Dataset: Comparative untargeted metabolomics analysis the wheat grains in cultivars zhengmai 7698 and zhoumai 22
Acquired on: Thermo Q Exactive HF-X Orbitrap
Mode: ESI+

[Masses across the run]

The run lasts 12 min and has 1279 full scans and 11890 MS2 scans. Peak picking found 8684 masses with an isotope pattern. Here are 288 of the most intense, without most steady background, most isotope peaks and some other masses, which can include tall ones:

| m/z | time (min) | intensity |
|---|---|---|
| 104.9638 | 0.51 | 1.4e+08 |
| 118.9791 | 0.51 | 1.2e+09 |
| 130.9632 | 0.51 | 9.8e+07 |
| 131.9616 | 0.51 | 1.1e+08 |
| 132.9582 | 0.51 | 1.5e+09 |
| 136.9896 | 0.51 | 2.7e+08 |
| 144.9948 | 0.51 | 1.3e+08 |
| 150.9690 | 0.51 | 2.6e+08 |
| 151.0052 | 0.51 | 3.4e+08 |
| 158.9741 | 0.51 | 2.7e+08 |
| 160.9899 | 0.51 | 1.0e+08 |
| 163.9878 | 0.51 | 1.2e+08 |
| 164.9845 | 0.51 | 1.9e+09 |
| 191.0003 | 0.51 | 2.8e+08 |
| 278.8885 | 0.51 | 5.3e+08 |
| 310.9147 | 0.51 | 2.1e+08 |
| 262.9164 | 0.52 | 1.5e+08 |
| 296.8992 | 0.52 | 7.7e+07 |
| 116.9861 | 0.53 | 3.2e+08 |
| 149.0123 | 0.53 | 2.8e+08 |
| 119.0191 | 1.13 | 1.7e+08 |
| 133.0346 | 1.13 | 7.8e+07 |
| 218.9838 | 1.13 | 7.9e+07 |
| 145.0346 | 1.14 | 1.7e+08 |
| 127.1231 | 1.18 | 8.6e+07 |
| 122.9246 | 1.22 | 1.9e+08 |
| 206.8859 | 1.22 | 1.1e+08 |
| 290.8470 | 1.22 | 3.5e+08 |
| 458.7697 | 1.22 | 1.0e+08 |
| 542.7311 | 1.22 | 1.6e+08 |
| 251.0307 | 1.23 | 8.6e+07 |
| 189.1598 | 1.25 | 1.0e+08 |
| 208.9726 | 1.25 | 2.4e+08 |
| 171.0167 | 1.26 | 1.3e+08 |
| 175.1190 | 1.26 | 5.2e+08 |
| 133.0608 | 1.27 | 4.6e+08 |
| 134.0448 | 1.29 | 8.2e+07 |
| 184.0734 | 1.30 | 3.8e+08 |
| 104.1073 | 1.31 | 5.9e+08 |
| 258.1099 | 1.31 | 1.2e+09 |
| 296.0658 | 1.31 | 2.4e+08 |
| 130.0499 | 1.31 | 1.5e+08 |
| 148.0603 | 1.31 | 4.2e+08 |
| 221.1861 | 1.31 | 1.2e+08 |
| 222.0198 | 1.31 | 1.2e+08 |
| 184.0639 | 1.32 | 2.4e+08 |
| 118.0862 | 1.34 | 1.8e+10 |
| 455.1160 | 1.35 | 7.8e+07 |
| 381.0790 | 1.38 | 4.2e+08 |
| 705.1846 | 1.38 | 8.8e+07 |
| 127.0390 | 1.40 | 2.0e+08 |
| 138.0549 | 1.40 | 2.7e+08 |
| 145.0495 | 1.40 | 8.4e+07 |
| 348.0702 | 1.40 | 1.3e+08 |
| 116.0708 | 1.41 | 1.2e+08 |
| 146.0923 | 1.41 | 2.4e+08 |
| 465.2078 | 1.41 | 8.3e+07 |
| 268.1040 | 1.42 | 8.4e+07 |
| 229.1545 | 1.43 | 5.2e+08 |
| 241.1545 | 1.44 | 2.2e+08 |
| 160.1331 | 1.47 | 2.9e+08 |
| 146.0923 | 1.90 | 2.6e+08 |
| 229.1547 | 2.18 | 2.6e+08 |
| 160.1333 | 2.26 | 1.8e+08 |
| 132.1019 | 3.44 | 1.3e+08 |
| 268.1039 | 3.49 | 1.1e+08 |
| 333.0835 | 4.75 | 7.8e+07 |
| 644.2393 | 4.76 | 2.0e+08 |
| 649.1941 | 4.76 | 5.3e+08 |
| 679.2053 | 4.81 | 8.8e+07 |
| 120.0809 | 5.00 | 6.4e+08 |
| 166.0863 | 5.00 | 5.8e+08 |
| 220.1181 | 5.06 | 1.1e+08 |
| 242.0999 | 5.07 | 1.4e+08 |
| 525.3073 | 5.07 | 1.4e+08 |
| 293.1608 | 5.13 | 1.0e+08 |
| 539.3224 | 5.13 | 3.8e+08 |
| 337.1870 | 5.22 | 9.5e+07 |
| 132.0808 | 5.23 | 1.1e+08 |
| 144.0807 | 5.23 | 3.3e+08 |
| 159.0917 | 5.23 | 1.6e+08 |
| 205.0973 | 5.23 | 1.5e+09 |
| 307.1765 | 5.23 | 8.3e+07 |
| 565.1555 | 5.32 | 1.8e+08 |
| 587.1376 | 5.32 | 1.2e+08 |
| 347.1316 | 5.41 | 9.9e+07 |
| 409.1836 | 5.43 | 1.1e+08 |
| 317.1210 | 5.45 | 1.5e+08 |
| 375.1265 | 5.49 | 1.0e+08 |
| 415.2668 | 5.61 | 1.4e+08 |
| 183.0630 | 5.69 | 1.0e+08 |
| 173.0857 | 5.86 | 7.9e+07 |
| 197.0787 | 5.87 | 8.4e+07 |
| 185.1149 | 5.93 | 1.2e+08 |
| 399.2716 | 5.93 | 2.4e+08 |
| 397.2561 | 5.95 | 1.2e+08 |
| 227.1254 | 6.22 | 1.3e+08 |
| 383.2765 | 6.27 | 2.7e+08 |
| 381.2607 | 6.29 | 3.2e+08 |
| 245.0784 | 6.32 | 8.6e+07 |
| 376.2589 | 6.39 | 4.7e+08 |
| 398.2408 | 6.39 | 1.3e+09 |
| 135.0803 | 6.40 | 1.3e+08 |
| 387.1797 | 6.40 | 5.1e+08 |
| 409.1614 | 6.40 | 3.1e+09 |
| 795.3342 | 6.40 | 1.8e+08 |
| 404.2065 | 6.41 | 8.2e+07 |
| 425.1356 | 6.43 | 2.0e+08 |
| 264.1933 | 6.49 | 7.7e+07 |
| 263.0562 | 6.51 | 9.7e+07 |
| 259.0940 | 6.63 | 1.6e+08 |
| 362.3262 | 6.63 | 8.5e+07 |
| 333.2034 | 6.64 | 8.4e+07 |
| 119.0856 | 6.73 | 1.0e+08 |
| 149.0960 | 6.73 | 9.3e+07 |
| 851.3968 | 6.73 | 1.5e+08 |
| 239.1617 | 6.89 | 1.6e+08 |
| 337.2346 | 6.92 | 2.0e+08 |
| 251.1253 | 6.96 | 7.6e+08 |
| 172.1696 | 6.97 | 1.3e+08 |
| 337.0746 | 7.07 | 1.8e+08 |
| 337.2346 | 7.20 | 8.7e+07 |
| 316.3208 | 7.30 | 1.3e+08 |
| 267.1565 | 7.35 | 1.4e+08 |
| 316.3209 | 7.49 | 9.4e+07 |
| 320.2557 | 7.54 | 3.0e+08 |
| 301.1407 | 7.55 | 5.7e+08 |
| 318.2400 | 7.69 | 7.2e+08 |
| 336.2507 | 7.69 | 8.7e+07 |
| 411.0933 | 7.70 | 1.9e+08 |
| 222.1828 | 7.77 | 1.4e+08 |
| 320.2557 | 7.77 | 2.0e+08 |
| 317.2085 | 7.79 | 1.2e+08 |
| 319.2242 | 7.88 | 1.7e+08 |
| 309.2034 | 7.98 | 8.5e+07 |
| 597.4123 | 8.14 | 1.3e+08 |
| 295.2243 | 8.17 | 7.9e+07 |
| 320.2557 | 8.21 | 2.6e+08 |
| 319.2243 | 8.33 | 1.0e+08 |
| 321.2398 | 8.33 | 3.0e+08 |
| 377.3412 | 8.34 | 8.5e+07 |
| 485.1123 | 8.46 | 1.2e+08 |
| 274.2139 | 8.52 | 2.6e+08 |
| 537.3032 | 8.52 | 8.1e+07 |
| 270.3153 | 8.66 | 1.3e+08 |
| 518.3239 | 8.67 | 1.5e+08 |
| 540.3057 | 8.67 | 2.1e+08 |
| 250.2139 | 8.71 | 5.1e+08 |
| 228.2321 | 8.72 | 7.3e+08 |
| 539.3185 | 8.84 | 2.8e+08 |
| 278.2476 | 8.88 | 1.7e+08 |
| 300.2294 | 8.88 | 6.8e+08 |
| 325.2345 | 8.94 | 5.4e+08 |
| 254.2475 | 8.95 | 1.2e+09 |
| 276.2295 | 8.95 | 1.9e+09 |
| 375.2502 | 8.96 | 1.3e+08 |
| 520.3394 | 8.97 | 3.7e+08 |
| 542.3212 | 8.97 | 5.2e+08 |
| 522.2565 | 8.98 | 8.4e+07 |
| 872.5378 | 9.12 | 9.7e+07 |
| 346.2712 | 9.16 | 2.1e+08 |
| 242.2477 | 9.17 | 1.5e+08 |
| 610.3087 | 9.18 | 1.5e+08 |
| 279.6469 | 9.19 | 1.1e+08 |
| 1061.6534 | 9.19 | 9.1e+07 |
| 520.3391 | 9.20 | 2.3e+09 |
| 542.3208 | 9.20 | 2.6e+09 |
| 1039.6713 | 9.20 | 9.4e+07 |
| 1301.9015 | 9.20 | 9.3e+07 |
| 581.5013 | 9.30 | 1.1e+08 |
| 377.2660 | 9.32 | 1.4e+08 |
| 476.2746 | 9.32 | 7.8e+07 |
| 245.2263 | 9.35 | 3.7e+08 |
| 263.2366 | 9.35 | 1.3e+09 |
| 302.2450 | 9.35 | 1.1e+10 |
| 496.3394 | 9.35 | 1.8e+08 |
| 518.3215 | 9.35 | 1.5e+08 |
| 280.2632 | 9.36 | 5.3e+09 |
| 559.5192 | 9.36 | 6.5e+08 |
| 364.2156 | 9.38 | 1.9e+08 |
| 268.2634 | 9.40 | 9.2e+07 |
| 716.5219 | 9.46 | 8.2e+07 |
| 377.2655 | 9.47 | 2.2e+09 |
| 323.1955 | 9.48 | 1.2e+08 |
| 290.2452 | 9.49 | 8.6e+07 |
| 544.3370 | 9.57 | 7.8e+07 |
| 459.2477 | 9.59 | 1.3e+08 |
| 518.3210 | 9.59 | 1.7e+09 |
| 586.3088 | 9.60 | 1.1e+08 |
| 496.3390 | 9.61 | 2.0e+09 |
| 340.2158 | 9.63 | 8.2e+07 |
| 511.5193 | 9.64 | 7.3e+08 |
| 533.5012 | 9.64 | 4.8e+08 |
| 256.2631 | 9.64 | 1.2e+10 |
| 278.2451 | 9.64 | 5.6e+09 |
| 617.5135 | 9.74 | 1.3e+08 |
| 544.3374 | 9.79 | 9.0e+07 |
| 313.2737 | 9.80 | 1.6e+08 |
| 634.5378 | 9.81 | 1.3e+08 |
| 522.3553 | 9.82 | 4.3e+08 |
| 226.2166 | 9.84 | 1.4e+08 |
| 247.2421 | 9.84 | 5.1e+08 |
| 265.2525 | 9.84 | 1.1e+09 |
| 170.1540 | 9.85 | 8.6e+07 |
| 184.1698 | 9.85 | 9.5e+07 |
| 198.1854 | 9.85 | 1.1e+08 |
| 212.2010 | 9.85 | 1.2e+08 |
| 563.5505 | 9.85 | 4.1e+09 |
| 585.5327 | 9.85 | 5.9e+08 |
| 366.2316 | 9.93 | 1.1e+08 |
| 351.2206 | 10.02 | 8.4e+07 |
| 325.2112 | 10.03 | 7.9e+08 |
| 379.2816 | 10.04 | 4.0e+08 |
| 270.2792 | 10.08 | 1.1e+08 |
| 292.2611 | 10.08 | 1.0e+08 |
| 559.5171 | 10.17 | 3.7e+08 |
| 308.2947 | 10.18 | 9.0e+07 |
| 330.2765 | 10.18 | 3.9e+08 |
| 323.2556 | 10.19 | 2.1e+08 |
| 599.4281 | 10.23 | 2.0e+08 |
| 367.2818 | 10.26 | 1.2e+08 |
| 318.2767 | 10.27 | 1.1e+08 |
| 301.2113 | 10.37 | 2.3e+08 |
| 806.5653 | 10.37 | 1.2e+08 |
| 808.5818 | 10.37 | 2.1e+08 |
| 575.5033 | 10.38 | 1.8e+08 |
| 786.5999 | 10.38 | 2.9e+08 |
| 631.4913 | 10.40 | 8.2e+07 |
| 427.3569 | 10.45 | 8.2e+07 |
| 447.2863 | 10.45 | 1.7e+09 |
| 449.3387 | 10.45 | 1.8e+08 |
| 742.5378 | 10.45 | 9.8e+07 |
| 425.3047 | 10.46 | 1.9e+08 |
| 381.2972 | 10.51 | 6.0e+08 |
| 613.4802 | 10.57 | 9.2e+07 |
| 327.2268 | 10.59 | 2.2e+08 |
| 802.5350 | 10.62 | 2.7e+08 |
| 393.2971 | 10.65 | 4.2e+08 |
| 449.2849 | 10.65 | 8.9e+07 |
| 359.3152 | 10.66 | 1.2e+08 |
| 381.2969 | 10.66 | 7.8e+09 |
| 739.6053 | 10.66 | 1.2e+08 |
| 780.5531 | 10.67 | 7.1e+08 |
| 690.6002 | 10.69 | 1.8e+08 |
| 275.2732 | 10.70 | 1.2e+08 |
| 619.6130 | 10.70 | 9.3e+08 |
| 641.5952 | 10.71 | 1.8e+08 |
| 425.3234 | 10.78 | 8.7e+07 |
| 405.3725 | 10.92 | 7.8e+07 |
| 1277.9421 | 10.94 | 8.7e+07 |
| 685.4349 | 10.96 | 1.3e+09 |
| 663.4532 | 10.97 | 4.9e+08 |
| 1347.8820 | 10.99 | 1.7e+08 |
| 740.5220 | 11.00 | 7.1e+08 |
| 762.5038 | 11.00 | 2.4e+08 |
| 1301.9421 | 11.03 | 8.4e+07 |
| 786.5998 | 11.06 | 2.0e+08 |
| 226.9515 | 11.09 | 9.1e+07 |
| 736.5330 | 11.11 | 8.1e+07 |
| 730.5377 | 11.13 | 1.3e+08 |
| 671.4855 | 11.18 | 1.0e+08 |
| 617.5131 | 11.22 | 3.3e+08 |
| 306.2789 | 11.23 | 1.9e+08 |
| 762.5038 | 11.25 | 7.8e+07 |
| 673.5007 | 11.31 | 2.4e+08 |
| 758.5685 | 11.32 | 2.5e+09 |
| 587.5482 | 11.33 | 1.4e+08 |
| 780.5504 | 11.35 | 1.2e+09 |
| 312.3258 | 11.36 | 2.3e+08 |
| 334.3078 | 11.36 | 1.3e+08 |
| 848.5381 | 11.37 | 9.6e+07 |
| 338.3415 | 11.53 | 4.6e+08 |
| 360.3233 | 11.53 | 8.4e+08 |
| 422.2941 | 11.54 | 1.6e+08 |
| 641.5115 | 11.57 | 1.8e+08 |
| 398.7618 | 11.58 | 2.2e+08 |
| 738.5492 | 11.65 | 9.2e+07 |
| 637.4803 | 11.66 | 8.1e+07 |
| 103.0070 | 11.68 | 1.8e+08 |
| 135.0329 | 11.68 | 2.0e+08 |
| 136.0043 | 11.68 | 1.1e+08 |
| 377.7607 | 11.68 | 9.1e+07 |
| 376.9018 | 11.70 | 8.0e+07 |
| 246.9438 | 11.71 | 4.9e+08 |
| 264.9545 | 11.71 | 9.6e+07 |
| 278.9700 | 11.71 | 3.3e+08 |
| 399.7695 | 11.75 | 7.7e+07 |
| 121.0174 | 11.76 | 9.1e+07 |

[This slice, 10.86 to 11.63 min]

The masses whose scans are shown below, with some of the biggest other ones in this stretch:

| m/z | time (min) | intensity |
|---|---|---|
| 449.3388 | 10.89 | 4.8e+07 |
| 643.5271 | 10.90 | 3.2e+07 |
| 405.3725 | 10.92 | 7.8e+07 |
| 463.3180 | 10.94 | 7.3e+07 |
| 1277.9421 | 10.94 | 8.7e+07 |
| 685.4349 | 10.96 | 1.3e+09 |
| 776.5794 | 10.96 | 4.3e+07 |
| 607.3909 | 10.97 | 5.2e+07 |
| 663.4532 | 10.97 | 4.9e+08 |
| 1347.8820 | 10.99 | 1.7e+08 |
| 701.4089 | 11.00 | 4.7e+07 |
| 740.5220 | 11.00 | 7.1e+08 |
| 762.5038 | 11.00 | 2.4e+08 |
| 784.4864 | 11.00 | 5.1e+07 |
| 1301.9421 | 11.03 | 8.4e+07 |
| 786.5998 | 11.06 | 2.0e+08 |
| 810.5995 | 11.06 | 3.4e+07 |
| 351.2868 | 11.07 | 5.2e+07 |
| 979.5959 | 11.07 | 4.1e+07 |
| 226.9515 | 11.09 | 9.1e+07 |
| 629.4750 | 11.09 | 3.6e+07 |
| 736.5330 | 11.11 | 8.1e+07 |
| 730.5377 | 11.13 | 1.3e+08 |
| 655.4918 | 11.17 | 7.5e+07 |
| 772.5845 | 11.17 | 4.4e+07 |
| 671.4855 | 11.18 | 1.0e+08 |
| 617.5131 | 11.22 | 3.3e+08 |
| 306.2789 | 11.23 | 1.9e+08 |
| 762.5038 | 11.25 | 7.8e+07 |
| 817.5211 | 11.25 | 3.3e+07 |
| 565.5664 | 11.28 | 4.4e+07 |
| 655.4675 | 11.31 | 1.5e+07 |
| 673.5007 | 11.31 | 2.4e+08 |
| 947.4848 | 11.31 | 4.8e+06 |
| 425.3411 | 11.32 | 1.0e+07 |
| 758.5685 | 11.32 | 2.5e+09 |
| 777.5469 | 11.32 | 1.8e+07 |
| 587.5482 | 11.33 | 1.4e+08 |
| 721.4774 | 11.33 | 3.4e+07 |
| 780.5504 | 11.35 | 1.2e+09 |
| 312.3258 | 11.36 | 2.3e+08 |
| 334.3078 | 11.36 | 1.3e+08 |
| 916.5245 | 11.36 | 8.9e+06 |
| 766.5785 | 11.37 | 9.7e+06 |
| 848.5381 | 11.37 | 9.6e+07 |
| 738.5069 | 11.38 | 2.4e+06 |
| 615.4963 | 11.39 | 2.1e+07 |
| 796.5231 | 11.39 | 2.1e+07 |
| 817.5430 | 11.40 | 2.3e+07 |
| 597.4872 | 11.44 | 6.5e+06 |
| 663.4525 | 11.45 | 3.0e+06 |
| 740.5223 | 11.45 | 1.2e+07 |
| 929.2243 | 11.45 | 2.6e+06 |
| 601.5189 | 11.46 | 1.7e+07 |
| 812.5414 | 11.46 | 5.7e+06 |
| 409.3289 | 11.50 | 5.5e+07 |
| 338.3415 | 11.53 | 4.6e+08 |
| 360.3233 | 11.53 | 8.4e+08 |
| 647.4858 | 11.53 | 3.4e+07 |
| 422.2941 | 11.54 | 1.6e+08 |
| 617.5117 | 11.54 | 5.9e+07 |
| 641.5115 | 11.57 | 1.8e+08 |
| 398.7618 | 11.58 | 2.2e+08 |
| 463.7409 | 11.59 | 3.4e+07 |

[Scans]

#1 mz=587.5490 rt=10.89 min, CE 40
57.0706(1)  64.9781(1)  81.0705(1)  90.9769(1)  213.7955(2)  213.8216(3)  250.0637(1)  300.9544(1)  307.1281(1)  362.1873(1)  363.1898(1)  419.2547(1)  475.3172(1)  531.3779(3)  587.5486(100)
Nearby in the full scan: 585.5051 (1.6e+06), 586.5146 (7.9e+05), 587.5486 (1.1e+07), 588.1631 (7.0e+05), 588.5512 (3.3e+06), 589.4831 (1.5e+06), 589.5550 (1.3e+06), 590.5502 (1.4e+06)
Low-mass fragments fit 81.0705 C6H9+, 57.0706 C4H9+. No confident formula. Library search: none.

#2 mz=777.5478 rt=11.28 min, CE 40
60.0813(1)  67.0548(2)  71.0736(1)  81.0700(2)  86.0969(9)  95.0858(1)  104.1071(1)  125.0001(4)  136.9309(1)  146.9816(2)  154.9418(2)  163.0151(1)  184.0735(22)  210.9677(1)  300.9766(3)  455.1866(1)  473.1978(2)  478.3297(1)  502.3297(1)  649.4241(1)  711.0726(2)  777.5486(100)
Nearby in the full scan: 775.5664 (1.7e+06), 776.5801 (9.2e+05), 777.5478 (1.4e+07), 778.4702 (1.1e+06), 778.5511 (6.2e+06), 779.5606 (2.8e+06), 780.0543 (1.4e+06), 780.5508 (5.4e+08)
Low-mass fragments fit 95.0858 C7H11+, 86.0969 C5H12N+, 81.0700 C6H9+, 67.0548 C5H7+. No confident formula. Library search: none.

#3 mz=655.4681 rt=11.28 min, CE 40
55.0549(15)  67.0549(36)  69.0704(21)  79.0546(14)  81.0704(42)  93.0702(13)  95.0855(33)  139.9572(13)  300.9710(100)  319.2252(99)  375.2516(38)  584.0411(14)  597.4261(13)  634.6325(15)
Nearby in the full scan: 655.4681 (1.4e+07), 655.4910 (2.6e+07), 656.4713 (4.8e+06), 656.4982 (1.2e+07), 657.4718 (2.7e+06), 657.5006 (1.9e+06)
Low-mass fragments fit 95.0855 C7H11+, 93.0702 C7H9+, 81.0704 C6H9+, 79.0546 C6H7+, 69.0704 C5H9+, 67.0549 C5H7+, 55.0549 C4H7+. No confident formula. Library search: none. The spectrum may be mixed.

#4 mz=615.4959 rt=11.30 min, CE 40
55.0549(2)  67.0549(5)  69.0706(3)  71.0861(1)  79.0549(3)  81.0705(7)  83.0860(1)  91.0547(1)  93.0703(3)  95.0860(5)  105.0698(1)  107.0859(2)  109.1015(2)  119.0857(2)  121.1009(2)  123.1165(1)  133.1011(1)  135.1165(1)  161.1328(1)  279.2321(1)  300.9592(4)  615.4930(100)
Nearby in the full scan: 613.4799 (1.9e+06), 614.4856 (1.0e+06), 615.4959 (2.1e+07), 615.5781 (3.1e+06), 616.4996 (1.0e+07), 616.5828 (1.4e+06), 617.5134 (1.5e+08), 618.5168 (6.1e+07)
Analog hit: DG 36:6 | [M+H]+ | delta +2.0157 | +H2. That gives C39H66O5 ([M+H]+). Suggests two more hydrogens (a reduced form). The link is tentative.
Assigned peaks: 55.0549 C4H7+; 67.0549 C5H7+; 69.0706 C5H9+; 71.0861 C5H11+; 79.0549 C6H7+; 81.0705 C6H9+; 83.0860 C6H11+; 91.0547 C7H7+; 93.0703 C7H9+; 95.0860 C7H11+; 105.0698 C8H9+; 107.0859 C8H11+; 109.1015 C8H13+; 119.0857 C9H11+; 121.1009 C9H13+; 123.1165 C9H15+; 133.1011 C10H13+; 135.1165 C10H15+; 161.1328 C12H17+; 615.4930 C39H67O5+ (precursor)

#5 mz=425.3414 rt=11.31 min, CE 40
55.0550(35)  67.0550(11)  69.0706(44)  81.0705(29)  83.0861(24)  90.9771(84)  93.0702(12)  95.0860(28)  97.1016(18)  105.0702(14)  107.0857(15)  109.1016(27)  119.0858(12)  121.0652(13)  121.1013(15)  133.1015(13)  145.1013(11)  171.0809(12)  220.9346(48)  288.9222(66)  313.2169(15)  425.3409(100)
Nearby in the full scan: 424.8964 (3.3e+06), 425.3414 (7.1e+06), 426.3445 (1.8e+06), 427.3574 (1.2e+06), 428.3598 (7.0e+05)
Best ion formula, uncertain: C29H45O2+.
Assigned peaks: 55.0550 C4H7+; 67.0550 C5H7+; 69.0706 C5H9+; 81.0705 C6H9+; 83.0861 C6H11+; 93.0702 C7H9+; 95.0860 C7H11+; 97.1016 C7H13+; 105.0702 C8H9+; 107.0857 C8H11+; 109.1016 C8H13+; 119.0858 C9H11+; 121.0652 C8H9O+; 121.1013 C9H13+; 133.1015 C10H13+; 145.1013 C11H13+; 171.0809 C12H11O+; 313.2169 C21H29O2+; 425.3409 C29H45O2+ (precursor)

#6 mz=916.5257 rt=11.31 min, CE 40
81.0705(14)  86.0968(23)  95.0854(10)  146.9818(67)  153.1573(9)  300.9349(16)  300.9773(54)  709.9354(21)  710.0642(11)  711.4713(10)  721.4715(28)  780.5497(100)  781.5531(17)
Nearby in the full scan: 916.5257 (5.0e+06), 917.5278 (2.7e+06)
Best ion formula, uncertain: C46H78NO17+. A better scan would help confirm this.

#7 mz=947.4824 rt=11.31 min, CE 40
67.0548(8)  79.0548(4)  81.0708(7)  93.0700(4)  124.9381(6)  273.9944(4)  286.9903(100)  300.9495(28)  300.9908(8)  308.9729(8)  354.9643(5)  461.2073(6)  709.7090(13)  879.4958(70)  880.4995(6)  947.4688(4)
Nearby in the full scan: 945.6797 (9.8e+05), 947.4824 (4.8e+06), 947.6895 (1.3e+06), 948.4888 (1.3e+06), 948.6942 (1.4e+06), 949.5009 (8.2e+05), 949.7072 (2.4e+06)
Low-mass fragments fit 81.0708 C6H9+, 67.0548 C5H7+. No confident formula. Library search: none.

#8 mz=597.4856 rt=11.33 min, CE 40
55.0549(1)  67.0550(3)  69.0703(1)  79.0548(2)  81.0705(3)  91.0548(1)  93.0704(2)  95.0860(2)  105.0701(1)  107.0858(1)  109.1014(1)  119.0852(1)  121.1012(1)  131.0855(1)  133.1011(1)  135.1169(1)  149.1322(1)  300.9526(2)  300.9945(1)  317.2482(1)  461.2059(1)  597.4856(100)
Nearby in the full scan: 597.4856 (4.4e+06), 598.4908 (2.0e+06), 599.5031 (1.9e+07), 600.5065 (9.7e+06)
Composition C37H66NaO4+; not identified further. This ion alone may not settle the call.
Assigned peaks: 55.0549 C4H7+; 67.0550 C5H7+; 69.0703 C5H9+; 79.0548 C6H7+; 81.0705 C6H9+; 91.0548 C7H7+; 93.0704 C7H9+; 95.0860 C7H11+; 105.0701 C8H9+; 107.0858 C8H11+; 109.1014 C8H13+; 119.0852 C9H11+; 121.1012 C9H13+; 131.0855 C10H11+; 133.1011 C10H13+; 135.1169 C10H15+; 149.1322 C11H17+; 317.2482 C21H33O2+; 597.4856 C37H66NaO4+ (precursor)

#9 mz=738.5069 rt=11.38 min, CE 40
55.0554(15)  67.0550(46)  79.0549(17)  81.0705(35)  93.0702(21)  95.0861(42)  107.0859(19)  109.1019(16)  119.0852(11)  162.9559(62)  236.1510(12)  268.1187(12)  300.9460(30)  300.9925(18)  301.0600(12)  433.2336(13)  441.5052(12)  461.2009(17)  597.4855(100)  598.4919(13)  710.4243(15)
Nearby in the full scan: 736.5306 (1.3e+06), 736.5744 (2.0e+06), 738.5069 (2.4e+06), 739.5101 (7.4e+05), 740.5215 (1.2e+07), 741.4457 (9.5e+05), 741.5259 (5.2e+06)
[M+H]+ of PE 36:5, C41H72NO8P (rule-based lipid annotation).
Assigned peaks: 67.0550 C5H7+; 79.0549 C6H7+; 81.0705 C6H9+; 93.0702 C7H9+; 95.0861 C7H11+; 107.0859 C8H11+; 109.1019 C8H13+; 119.0852 C9H11+; 268.1187 C13H18NO5+

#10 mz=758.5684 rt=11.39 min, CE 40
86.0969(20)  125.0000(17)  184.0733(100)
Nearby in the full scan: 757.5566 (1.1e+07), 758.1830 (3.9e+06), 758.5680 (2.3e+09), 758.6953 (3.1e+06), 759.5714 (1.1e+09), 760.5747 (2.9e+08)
PC 34:2, C42H80NO8P, [M+H]+; phosphatidylcholine by its class-specific fragments.
Assigned peaks: 86.0969 C5H12N+; 125.0000 C2H6O4P+; 184.0733 C5H15NO4P+

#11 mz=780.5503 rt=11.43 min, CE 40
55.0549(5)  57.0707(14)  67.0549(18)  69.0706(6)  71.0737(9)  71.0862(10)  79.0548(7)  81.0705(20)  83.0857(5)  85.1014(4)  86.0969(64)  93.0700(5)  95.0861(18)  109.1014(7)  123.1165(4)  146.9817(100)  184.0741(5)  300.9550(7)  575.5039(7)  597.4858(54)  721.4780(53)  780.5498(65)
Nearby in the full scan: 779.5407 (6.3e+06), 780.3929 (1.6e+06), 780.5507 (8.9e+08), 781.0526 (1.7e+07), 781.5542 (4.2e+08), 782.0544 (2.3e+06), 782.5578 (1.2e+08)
Elutes with scan 10, and together they fit one molecule, C42H80NO8P, as [M+H]+ there and [M+Na]+ here. The ion is then C42H80NNaO8P+.
Assigned peaks: 55.0549 C4H7+; 57.0707 C4H9+; 67.0549 C5H7+; 69.0706 C5H9+; 71.0862 C5H11+; 79.0548 C6H7+; 81.0705 C6H9+; 83.0857 C6H11+; 85.1014 C6H13+; 86.0969 C5H12N+; 93.0700 C7H9+; 95.0861 C7H11+; 109.1014 C8H13+; 123.1165 C9H15+; 146.9817 C2H5NaO4P+; 721.4780 C39H71NaO8P+; 780.5498 C42H80NNaO8P+ (precursor)

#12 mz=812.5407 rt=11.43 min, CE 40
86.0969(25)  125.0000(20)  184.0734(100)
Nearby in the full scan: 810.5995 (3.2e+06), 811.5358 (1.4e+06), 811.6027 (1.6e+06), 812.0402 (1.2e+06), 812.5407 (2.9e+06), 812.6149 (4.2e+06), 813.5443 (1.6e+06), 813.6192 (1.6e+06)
Composition C44H79NO10P+; not identified further. Likely class: Glycerophospholipids.
Assigned peaks: 86.0969 C5H12N+; 125.0000 C2H6O4P+; 184.0734 C5H15NO4P+

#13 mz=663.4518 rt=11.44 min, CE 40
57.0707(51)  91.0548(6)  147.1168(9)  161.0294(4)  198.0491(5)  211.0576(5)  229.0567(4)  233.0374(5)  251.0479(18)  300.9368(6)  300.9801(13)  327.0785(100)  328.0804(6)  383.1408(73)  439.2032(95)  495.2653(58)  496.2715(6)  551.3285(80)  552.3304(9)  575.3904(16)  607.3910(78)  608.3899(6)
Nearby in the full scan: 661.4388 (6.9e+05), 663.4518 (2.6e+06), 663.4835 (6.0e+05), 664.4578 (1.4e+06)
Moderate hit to Tris(2,4-di-tert-butylphenyl)phosphate, CC(C)(C)c1ccc(OP(=O)(Oc2ccc(C(C)(C)C)cc2C(C)(C)C)Oc2ccc(C(C)(C)C)cc2C(C)(C)C)c(C(C)(C)C)c1; C42H63O4P as [M+H]+. The formula is firmer than the structure. Compound class: Organic phosphoric acids and derivatives.
Assigned peaks: 327.0785 C18H16O4P+; 383.1408 C22H24O4P+; 439.2032 C26H32O4P+; 495.2653 C30H40O4P+; 551.3285 C34H48O4P+; 607.3910 C38H56O4P+

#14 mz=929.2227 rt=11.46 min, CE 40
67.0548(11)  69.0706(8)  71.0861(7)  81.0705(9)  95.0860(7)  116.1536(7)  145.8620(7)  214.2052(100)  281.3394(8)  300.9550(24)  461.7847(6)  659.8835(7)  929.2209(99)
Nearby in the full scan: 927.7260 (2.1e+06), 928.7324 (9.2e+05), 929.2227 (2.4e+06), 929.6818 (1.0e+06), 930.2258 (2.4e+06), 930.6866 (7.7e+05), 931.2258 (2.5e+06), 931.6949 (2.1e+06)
Low-mass fragments fit 95.0860 C7H11+, 81.0705 C6H9+, 71.0861 C5H11+, 69.0706 C5H9+, 67.0548 C5H7+. No confident formula. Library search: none.

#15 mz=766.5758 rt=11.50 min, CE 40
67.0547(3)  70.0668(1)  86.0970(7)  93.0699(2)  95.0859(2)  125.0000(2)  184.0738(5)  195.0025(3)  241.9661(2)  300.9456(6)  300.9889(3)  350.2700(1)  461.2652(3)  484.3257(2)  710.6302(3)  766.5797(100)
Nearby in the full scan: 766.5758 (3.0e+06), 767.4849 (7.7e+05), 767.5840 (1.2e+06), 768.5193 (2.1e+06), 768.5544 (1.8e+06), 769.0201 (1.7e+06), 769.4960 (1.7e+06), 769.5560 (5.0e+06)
ether phosphatidylcholine; PC O-36:5; C44H80NO7P; [M+H]+.
Assigned peaks: 67.0547 C5H7+; 86.0970 C5H12N+; 93.0699 C7H9+; 95.0859 C7H11+; 125.0000 C2H6O4P+; 184.0738 C5H15NO4P+; 350.2700 C21H36NO3+; 766.5797 C44H81NO7P+ (precursor)

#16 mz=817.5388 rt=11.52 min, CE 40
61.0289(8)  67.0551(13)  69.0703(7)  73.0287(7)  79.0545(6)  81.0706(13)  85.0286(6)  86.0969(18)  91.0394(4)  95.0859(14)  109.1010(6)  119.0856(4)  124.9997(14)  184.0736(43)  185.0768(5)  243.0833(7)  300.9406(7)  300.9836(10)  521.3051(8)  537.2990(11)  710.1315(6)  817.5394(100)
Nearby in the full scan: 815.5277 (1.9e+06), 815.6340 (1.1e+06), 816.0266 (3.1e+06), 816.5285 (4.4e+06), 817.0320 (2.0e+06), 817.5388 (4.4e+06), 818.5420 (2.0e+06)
Low-mass fragments fit 119.0856 C9H11+, 109.1010 C8H13+, 95.0859 C7H11+, 91.0394 C3H7O3+, 86.0969 C5H12N+, 85.0286 C4H5O2+, 81.0706 C6H9+, 79.0545 C6H7+, 73.0287 C3H5O2+, 69.0703 C5H9+, 67.0551 C5H7+, 61.0289 C2H5O2+. No confident formula. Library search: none.

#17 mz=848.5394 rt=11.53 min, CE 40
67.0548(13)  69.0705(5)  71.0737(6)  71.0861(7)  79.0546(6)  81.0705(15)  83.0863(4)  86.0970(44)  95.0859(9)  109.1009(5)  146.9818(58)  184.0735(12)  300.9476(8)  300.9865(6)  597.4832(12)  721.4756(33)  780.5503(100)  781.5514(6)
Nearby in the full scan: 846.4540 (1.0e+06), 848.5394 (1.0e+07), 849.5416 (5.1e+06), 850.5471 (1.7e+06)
Low-mass fragments fit 109.1009 C8H13+, 95.0859 C7H11+, 86.0970 C5H12N+, 81.0705 C6H9+, 79.0546 C6H7+, 71.0861 C5H11+, 69.0705 C5H9+, 67.0548 C5H7+. No confident formula. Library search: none.

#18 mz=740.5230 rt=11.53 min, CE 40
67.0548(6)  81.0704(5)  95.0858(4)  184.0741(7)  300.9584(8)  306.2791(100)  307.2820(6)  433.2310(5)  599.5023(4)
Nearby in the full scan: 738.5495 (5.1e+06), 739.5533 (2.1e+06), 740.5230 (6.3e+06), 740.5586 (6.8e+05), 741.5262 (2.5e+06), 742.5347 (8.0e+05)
[M+H]+ of C41H74NO8P; a weak lead is LNAPE 18:2/N-18:2, CCCCCC=CCC=CCCCCCCCC(=O)NCCOP(=O)(O)OCC(O)COC(=O)CCCCCCCC=CCC=CCCCCC or something close to it. Likely class: Glycerophospholipids.
Assigned peaks: 67.0548 C5H7+; 81.0704 C6H9+; 95.0858 C7H11+; 184.0741 C5H15NO4P+; 306.2791 C20H36NO+; 599.5023 C39H67O4+

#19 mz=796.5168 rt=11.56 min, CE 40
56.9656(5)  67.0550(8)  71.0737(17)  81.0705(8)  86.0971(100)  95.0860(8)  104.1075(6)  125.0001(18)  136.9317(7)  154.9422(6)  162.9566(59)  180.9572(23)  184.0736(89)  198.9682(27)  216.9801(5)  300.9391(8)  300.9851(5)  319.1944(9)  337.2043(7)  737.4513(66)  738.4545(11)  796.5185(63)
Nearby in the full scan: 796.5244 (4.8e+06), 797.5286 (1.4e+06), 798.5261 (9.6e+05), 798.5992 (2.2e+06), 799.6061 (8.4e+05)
Elutes with scan 10, and the two masses fit one molecule, C42H80NO8P, as [M+H]+ there and [M+K]+ here. Without that clue: Low-mass fragments fit 104.1075 C5H14NO+, 95.0860 C7H11+, 86.0971 C5H12N+, 81.0705 C6H9+, 67.0550 C5H7+. No confident formula. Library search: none.

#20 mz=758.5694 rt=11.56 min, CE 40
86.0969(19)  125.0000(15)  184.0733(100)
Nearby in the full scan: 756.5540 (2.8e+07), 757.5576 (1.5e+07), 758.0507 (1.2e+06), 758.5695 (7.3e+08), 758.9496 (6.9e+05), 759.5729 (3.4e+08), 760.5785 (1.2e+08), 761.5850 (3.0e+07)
Lipid: PC 34:2 (C42H80NO8P, [M+H]+). Sum composition; the individual chains are not resolved.
Assigned peaks: 86.0969 C5H12N+; 125.0000 C2H6O4P+; 184.0733 C5H15NO4P+

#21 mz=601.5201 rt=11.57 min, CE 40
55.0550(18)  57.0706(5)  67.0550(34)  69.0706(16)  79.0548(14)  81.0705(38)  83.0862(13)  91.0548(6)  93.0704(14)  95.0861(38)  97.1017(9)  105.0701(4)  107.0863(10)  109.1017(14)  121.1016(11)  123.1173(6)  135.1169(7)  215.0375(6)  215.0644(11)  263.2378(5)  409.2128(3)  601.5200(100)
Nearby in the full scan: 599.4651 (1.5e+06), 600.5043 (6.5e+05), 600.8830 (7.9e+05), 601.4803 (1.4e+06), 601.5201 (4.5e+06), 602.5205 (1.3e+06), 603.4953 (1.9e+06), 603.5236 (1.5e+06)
Likely formula C39H70O5 ([M+H-H2O]+, ion C39H69O4+). Likely class: Glycerolipids.
Assigned peaks: 55.0550 C4H7+; 57.0706 C4H9+; 67.0550 C5H7+; 69.0706 C5H9+; 79.0548 C6H7+; 81.0705 C6H9+; 83.0862 C6H11+; 91.0548 C7H7+; 93.0704 C7H9+; 95.0861 C7H11+; 97.1017 C7H13+; 105.0701 C8H9+; 107.0863 C8H11+; 109.1017 C8H13+; 121.1016 C9H13+; 123.1173 C9H15+; 135.1169 C10H15+; 263.2378 C18H31O+; 601.5200 C39H69O4+ (precursor)

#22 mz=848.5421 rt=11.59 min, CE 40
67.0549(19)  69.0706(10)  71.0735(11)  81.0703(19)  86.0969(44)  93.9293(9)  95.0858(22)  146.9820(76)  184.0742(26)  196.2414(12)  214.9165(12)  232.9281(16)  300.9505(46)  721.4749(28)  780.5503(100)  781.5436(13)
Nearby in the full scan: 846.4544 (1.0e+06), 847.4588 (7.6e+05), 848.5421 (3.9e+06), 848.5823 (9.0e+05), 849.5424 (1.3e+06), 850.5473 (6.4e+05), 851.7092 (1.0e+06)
Low-mass fragments fit 95.0858 C7H11+, 86.0969 C5H12N+, 81.0703 C6H9+, 69.0706 C5H9+, 67.0549 C5H7+. No confident formula. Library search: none.

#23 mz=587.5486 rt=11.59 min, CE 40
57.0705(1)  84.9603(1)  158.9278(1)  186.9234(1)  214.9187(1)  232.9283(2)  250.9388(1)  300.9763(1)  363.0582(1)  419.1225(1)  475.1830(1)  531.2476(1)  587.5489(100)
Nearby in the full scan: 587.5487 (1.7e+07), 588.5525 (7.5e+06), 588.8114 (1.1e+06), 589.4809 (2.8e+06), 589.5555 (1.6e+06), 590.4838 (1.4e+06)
Composition C36H72N2NaO2+; not identified further. This ion alone may not settle the call.

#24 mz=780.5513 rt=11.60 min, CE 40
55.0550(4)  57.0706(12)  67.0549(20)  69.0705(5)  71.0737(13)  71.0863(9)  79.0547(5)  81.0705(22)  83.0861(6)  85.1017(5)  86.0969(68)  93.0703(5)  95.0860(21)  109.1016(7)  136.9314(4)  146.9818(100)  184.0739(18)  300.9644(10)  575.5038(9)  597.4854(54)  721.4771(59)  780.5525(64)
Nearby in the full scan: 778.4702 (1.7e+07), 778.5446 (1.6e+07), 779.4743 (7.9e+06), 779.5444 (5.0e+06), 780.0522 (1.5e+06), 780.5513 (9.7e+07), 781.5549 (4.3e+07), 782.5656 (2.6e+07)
This mass peaks at the same time as that of scan 10, and the two masses fit one molecule, C42H80NO8P, as [M+H]+ there and [M+Na]+ here. So this ion is probably C42H80NNaO8P+.
Assigned peaks: 55.0550 C4H7+; 57.0706 C4H9+; 67.0549 C5H7+; 69.0705 C5H9+; 71.0863 C5H11+; 79.0547 C6H7+; 81.0705 C6H9+; 83.0861 C6H11+; 85.1017 C6H13+; 86.0969 C5H12N+; 93.0703 C7H9+; 95.0860 C7H11+; 109.1016 C8H13+; 146.9818 C2H5NaO4P+; 721.4771 C39H71NaO8P+; 780.5525 C42H80NNaO8P+ (precursor)

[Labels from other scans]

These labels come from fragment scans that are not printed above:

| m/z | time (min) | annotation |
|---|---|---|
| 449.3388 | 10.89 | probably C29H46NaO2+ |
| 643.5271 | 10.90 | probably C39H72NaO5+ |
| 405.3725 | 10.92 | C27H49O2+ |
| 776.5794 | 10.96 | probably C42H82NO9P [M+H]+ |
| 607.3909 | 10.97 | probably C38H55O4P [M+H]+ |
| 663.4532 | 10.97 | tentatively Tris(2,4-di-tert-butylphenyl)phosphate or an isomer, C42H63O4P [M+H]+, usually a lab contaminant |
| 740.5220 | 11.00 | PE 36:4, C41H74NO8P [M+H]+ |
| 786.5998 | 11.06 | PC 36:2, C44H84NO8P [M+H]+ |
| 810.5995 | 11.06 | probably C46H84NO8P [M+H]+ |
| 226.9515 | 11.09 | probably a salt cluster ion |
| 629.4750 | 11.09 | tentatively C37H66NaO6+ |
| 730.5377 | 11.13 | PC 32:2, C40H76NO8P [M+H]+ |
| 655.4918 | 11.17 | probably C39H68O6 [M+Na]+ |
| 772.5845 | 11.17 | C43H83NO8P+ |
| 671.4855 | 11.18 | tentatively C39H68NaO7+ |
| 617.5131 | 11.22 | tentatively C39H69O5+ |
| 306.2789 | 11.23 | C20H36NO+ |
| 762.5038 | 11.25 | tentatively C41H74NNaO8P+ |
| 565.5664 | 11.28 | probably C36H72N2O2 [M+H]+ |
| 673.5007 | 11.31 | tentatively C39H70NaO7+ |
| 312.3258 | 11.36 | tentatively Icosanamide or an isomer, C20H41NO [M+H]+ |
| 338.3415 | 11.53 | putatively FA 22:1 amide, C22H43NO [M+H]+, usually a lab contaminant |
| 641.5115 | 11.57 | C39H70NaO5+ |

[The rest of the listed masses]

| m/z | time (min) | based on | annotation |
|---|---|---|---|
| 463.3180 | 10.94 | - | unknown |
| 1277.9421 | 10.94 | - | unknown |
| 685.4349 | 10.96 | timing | probably [M+Na]+ of the molecule that gives 663.4532 (tentatively Tris(2,4-di-tert-butylphenyl)phosphate or an isomer), usually a lab contaminant |
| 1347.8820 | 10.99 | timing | probably [2M+Na]+ of the molecule that gives 663.4532 (tentatively Tris(2,4-di-tert-butylphenyl)phosphate or an isomer), usually a lab contaminant |
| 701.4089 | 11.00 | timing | probably [M+K]+ of the molecule that gives 663.4532 (tentatively Tris(2,4-di-tert-butylphenyl)phosphate or an isomer), usually a lab contaminant |
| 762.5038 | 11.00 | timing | probably [M+Na]+ of the molecule that gives 740.5220 (PE 36:4) |
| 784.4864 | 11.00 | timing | probably [M+2Na-H]+ of the molecule that gives 740.5220 (PE 36:4) |
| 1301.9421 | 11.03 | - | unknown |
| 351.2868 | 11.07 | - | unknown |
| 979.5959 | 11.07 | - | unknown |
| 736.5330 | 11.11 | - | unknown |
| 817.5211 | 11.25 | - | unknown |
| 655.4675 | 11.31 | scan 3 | unknown |
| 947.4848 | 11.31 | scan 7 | unknown |
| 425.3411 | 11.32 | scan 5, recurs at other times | tentatively C29H45O2+ (perhaps background, or a peak's tail) |
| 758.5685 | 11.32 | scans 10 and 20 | PC 34:2, C42H80NO8P [M+H]+ |
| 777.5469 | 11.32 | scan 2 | unknown |
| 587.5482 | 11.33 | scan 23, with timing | probably [M+Na]+ of the molecule that gives 565.5664 (C36H72N2O2) |
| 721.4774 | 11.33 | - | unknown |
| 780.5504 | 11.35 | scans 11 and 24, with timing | probably [M+Na]+ of the molecule that gives 758.5685 (PC 34:2) |
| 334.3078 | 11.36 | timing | probably [M+Na]+ of the molecule that gives 312.3258 (tentatively Icosanamide or an isomer) |
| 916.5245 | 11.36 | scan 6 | tentatively C46H78NO17+ |
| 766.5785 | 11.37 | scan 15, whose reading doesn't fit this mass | unknown |
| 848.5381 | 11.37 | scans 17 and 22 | unknown |
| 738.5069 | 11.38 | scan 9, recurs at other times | PE 36:5, C41H72NO8P [M+H]+ (perhaps background, or a peak's tail) |
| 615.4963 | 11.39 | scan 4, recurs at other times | probably C39H66O5 [M+H]+ (perhaps background, or a peak's tail) |
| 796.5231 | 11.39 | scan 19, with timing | probably [M+K]+ of the molecule that gives 758.5685 (PC 34:2) |
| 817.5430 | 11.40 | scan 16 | unknown |
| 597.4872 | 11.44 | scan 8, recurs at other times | probably C37H66NaO4+ (perhaps background, or a peak's tail) |
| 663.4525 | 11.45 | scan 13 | tentatively Tris(2,4-di-tert-butylphenyl)phosphate or an isomer, C42H63O4P [M+H]+, usually a lab contaminant |
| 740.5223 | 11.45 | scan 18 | tentatively LNAPE 18:2/N-18:2 or an isomer, C41H74NO8P [M+H]+ |
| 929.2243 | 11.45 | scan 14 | unknown |
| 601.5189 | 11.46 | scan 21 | probably C39H70O5 [M+H-H2O]+ |
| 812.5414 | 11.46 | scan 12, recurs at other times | C44H79NO10P+ (perhaps background, or a peak's tail) |
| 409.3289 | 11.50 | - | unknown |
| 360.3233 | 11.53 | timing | probably [M+Na]+ of the molecule that gives 338.3415 (putatively FA 22:1 amide), usually a lab contaminant |
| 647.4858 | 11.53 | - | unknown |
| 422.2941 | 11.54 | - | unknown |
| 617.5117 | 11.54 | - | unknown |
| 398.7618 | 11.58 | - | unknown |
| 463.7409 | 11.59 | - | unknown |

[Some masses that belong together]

- At 10.97 min, 4 masses probably come from one molecule, tentatively Tris(2,4-di-tert-butylphenyl)phosphate or an isomer (C42H63O4P), usually a lab contaminant: 663.4532 [M+H]+, 685.4349 [M+Na]+, 701.4089 [M+K]+ and 1347.8820 [2M+Na]+.
- At 11.00 min, 3 masses probably come from one molecule, PE 36:4 (C41H74NO8P): 740.5220 [M+H]+, 762.5038 [M+Na]+ and 784.4864 [M+2Na-H]+.
- At 11.28 min, 2 masses probably come from one molecule, C36H72N2O2: 565.5664 [M+H]+ and 587.5482 [M+Na]+.
- At 11.32 min, 3 masses probably come from one molecule, PC 34:2 (C42H80NO8P): 758.5685 [M+H]+, 780.5504 [M+Na]+ and 796.5231 [M+K]+.
- At 11.36 min, 2 masses probably come from one molecule, tentatively Icosanamide or an isomer (C20H41NO): 312.3258 [M+H]+ and 334.3078 [M+Na]+.
- At 11.53 min, 2 masses probably come from one molecule, putatively FA 22:1 amide (C22H43NO), usually a lab contaminant: 338.3415 [M+H]+ and 360.3233 [M+Na]+.